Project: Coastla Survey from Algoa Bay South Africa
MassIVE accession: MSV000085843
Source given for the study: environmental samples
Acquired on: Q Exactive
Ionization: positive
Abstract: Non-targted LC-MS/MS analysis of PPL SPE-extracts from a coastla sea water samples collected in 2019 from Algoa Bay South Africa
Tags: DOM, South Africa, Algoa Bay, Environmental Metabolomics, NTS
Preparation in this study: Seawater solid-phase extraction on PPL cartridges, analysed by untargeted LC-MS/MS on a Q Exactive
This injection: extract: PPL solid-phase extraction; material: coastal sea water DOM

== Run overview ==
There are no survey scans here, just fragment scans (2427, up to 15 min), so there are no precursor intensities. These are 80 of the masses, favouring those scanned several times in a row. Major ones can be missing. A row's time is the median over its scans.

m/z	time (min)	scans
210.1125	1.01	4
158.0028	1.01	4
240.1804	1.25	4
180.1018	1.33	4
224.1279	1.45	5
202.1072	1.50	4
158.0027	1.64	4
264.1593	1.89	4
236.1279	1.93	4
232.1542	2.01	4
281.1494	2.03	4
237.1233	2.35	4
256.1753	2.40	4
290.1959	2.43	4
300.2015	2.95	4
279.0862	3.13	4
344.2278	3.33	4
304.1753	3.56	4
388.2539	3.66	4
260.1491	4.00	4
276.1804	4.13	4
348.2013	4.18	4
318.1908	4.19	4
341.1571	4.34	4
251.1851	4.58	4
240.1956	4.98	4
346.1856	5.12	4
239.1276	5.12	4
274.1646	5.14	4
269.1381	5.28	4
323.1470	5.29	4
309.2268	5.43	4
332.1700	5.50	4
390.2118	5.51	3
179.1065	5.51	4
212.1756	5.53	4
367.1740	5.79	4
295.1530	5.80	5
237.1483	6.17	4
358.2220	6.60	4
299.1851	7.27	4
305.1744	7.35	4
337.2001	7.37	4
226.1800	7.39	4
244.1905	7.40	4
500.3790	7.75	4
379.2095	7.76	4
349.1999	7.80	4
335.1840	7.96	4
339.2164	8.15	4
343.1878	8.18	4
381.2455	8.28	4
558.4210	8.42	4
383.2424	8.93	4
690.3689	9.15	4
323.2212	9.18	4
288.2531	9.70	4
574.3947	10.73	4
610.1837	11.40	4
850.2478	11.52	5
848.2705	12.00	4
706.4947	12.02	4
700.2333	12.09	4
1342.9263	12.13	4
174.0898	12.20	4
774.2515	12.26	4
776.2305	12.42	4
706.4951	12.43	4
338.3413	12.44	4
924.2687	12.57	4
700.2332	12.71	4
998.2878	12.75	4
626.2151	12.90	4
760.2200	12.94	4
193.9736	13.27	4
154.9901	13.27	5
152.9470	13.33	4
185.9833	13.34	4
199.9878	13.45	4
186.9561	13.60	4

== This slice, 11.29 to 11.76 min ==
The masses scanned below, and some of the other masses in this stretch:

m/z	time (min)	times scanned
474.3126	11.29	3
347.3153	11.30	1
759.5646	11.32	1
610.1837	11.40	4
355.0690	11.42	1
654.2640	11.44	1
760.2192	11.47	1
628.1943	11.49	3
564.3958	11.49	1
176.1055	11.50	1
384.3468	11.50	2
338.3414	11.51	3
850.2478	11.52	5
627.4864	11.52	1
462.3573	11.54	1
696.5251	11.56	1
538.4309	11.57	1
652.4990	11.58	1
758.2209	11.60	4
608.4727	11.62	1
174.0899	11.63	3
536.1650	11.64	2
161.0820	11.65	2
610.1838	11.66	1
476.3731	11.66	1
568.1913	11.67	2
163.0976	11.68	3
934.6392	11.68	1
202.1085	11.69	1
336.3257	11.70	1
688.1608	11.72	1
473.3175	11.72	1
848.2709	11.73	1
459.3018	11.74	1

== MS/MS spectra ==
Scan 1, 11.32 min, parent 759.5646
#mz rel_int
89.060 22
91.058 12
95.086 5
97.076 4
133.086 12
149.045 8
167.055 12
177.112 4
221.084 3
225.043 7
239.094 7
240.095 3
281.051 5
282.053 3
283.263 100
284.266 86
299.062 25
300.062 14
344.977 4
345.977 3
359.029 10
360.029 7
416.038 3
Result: By mass alone: 149.045 C5H9O5+, 133.086 C6H13O3+, 95.086 C7H11+, 89.060 C4H9O2+. Possible markers: 89.060 (polyethylene glycol unit). No formula scored well. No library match.

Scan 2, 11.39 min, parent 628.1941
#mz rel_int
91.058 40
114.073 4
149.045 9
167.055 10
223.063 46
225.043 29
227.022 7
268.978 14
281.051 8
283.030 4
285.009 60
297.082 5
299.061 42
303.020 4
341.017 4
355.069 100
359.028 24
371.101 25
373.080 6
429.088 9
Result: Reads as siloxane background ion. (p = 0.95)

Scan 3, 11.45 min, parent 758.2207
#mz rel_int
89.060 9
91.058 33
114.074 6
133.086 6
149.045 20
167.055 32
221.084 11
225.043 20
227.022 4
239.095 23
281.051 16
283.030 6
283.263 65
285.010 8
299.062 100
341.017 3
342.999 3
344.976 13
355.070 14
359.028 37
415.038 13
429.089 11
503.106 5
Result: By mass alone: 149.045 C5H9O5+, 133.086 C6H13O3+, 89.060 C4H9O2+. No formula scored well. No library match.

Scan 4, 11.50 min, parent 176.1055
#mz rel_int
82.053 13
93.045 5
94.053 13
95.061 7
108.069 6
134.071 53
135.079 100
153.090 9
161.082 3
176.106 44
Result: By mass alone: 134.071 C7H8N3+. No formula scored well. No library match.

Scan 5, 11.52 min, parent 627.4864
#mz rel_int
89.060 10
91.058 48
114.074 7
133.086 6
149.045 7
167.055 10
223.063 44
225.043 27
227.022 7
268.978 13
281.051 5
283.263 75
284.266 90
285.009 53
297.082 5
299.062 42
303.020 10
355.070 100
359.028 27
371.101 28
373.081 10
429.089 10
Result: Reads as siloxane background ion. (p = 0.95)

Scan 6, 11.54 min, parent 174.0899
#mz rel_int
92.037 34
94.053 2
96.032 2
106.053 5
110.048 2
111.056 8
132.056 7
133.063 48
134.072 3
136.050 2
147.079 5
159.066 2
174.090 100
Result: Mass differences fit HCN to 147.079. By mass alone: 134.072 C7H8N3+, 132.056 C7H6N3+. No formula scored well. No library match.

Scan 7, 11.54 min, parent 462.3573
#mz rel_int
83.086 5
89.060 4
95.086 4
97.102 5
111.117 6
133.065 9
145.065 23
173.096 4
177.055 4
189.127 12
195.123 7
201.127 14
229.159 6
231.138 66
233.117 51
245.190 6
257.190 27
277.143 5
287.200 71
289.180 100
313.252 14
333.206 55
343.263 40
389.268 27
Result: The ion is C28H48NO4+. (p = 0.96). Likely class: Benzene and substituted derivatives.
Annotated peaks: 83.086: C6H11+ | 95.086: C7H11+ | 97.102: C7H13+ | 111.117: C8H15+ | 133.065: C9H9O+ | 145.065: C10H9O+ | 177.055: C10H9O3+ | 189.127: C13H17O+ | 201.127: C14H17O+ | 229.159: C16H21O+ | 231.138: C15H19O2+ | 233.117: C14H17O3+ | 245.190: C17H25O+ | 257.190: C18H25O+ | 277.143: C16H21O4+ | 287.200: C19H27O2+ | 289.180: C18H25O3+ | 313.252: C22H33O+ | 333.206: C20H29O4+ | 343.263: C23H35O2+ | 389.268: C24H37O4+ (C4H11N lost)

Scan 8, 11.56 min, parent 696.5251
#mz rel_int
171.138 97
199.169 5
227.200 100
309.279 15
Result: [M+NH4]+ of C36H70O11; a weak lead is CCCCCCCCCCCC(=O)OCCOCCOCCOCCOCCOCCOCCOCCOC(=O)CCCCCCC or something close to it. (p = 0.60).
Annotated peaks: 171.138: C10H19O2+ | 199.169: C12H23O2+ | 227.200: C14H27O2+ | 309.279: C20H37O2+

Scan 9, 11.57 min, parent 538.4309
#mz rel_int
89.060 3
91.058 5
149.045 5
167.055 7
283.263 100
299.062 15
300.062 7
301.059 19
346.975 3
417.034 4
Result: By mass alone: 149.045 C5H9O5+. Candidate ion formulas, none certain: C28H60NO8+, score 0.40. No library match.

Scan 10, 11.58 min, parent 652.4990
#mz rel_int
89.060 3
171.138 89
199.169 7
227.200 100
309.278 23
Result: [M+NH4]+ of C34H66O10; a weak lead is CCCCCCCCCCCC(=O)OCCOCCOCCOCCOCCOCCOCCOC(=O)CCCCCCC or something close to it. (p = 0.53).
Annotated peaks: 171.138: C10H19O2+ | 199.169: C12H23O2+ | 227.200: C14H27O2+

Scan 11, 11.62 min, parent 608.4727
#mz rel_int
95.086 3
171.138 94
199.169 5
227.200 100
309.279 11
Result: [M+NH4]+ of C32H62O9; a weak lead is CCCCCCCCCCCC(=O)OCCOCCOCCOCCOCCOCCOC(=O)CCCCCCC or something close to it. (p = 0.66).
Annotated peaks: 171.138: C10H19O2+ | 199.169: C12H23O2+ | 227.200: C14H27O2+ | 309.279: C20H37O2+

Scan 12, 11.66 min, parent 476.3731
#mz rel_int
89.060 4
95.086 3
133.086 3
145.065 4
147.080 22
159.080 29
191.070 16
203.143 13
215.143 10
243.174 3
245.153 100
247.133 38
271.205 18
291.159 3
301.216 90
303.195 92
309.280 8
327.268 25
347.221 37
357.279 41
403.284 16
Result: Likely formula C29H46O4 ([M+NH4]+, ion C29H50NO4+). (p = 0.88).
Annotated peaks: 147.080: C10H11O+ | 159.080: C11H11O+ | 191.070: C11H11O3+ | 203.143: C14H19O+ | 215.143: C15H19O+ | 245.153: C16H21O2+ | 247.133: C15H19O3+ | 271.205: C19H27O+ | 303.195: C19H27O3+ | 309.280: C20H37O2+ | 327.268: C23H35O+ | 347.221: C21H31O4+ | 357.279: C24H37O2+

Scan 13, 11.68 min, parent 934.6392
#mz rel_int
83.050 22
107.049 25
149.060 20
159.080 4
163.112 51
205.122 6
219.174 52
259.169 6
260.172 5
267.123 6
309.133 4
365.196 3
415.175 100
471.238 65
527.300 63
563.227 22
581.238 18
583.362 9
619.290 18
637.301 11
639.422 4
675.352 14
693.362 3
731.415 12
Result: Likely CC(C)(C)c1cc(CCC(=O)OCC(CO)(COC(=O)CCc2cc(C(C)(C)C)c(O)c(C(C)(C)C)c2)COC(=O)CCc2cc(C(C)(C)C)c(O)c(C(C)(C)C)c2)cc(C(C)(C)C)c1O (C56H84O10, [M+NH4]+). (p = 0.74).
Ranked candidates for C56H84O10 [M+NH4]+: CC(C)(C)c1cc(CCC(=O)OCC(CO)(COC(=O)CCc2cc(C(C)(C)C)c(O)c(C(C)(C)C)c2)COC(=O)CCc2cc(C(C)(C)C)c(O)c(C(C)(C)C)c2)cc(C(C)(C)C)c1O, p=74% | other, p=26%
Annotated peaks: 83.050: C5H7O+ | 107.049: C7H7O+ hydroxybenzyl | 149.060: C9H9O2+ | 159.080: C11H11O+ | 163.112: C11H15O+ | 205.122: C13H17O2+ | 219.174: C15H23O+ from *Cc1cc(C(C)(C)C)c(O)c(C(C)(C)C)c1 | 259.169: C17H23O2+ | 267.123: C14H19O5+ | 309.133: C16H21O6+ | 415.175: C23H27O7+ | 471.238: C27H35O7+ | 527.300: C31H43O7+ | 581.238: C32H37O10+ | 637.301: C36H45O10+

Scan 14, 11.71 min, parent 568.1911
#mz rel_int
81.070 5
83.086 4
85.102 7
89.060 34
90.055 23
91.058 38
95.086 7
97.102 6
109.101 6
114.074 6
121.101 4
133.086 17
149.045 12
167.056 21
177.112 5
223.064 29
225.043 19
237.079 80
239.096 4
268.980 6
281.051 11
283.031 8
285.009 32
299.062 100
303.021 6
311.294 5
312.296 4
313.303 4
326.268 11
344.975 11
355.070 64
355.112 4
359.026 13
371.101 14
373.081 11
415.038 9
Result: By mass alone: 149.045 C5H9O5+, 133.086 C6H13O3+, 109.101 C8H13+, 97.102 C7H13+, 95.086 C7H11+, 90.055 C3H8NO2+, 89.060 C4H9O2+, 85.102 C6H13+, 81.070 C6H9+. Possible markers: 133.086 (polyethylene glycol unit), 89.060 (polyethylene glycol unit). No formula scored well. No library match.

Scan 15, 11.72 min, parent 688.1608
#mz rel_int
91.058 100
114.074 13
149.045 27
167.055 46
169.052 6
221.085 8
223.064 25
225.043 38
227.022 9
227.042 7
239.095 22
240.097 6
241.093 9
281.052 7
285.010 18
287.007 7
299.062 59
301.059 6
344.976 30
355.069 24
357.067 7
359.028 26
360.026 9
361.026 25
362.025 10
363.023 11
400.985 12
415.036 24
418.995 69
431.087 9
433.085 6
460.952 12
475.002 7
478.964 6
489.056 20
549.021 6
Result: Reads as siloxane background ion. (p = 0.95)

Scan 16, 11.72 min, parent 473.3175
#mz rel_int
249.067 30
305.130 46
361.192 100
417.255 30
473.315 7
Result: Likely formula C29H45O3P ([M+H]+, ion C29H46O3P+). (p = 0.92). Likely class: Benzene and substituted derivatives.
Ranked candidates for C29H45O3P [M+H]+: CC(C)(C)c1ccc(OP(C)(=O)Oc2ccc(C(C)(C)C)cc2C(C)(C)C)c(C(C)(C)C)c1, p=25% | bis(2,4-ditert-butylphenyl) methyl phosphite, COP(Oc1ccc(C(C)(C)C)cc1C(C)(C)C)Oc1ccc(C(C)(C)C)cc1C(C)(C)C, p=14% | Cc1cc(C(C)(C)C)c(OP(O)Oc2ccc(C(C)(C)C)cc2C(C)(C)C)c(C(C)(C)C)c1, p=11% | other, p=50%
Annotated peaks: 249.067: C13H14O3P+ | 305.130: C17H22O3P+ | 361.192: C21H30O3P+ | 417.255: C25H38O3P+ (C4H8 lost) | 473.315: precursor

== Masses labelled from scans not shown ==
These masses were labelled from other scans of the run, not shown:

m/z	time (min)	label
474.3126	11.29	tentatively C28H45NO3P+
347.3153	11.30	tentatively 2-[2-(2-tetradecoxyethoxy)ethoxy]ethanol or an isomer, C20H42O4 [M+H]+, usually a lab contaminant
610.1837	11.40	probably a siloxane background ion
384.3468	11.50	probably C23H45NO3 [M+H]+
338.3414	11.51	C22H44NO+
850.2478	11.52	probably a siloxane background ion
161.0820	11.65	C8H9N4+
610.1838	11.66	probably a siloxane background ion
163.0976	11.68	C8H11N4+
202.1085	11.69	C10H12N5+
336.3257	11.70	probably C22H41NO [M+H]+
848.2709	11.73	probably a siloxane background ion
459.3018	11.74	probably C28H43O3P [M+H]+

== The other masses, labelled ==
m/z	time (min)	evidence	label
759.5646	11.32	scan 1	not assigned
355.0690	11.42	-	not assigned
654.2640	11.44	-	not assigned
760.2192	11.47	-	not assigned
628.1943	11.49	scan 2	probably a siloxane background ion
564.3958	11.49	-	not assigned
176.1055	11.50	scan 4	not assigned
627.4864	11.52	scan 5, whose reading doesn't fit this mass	not assigned
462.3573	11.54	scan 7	C28H48NO4+
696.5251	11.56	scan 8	tentatively CCCCCCCCCCCC(=O)OCCOCCOCCOCCOCCOCCOCCOCCOC(=O)CCCCCCC or an isomer, C36H70O11 [M+NH4]+, usually a lab contaminant
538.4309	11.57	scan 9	not assigned
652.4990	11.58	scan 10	tentatively CCCCCCCCCCCC(=O)OCCOCCOCCOCCOCCOCCOCCOC(=O)CCCCCCC or an isomer, C34H66O10 [M+NH4]+, usually a lab contaminant
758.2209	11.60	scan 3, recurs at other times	not assigned (perhaps background, or a peak's tail)
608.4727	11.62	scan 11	tentatively CCCCCCCCCCCC(=O)OCCOCCOCCOCCOCCOCCOC(=O)CCCCCCC or an isomer, C32H62O9 [M+NH4]+, usually a lab contaminant
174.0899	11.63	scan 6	not assigned
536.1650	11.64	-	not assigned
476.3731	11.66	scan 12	probably C29H46O4 [M+NH4]+
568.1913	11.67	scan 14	not assigned
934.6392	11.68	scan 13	likely CC(C)(C)c1cc(CCC(=O)OCC(CO)(COC(=O)CCc2cc(C(C)(C)C)c(O)c(C(C)(C)C)c2)COC(=O)CCc2cc(C(C)(C)C)c(O)c(C(C)(C)C)c2)cc(C(C)(C)C)c1O, C56H84O10 [M+NH4]+, usually a lab contaminant
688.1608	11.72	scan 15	probably a siloxane background ion
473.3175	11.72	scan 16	probably C29H45O3P [M+H]+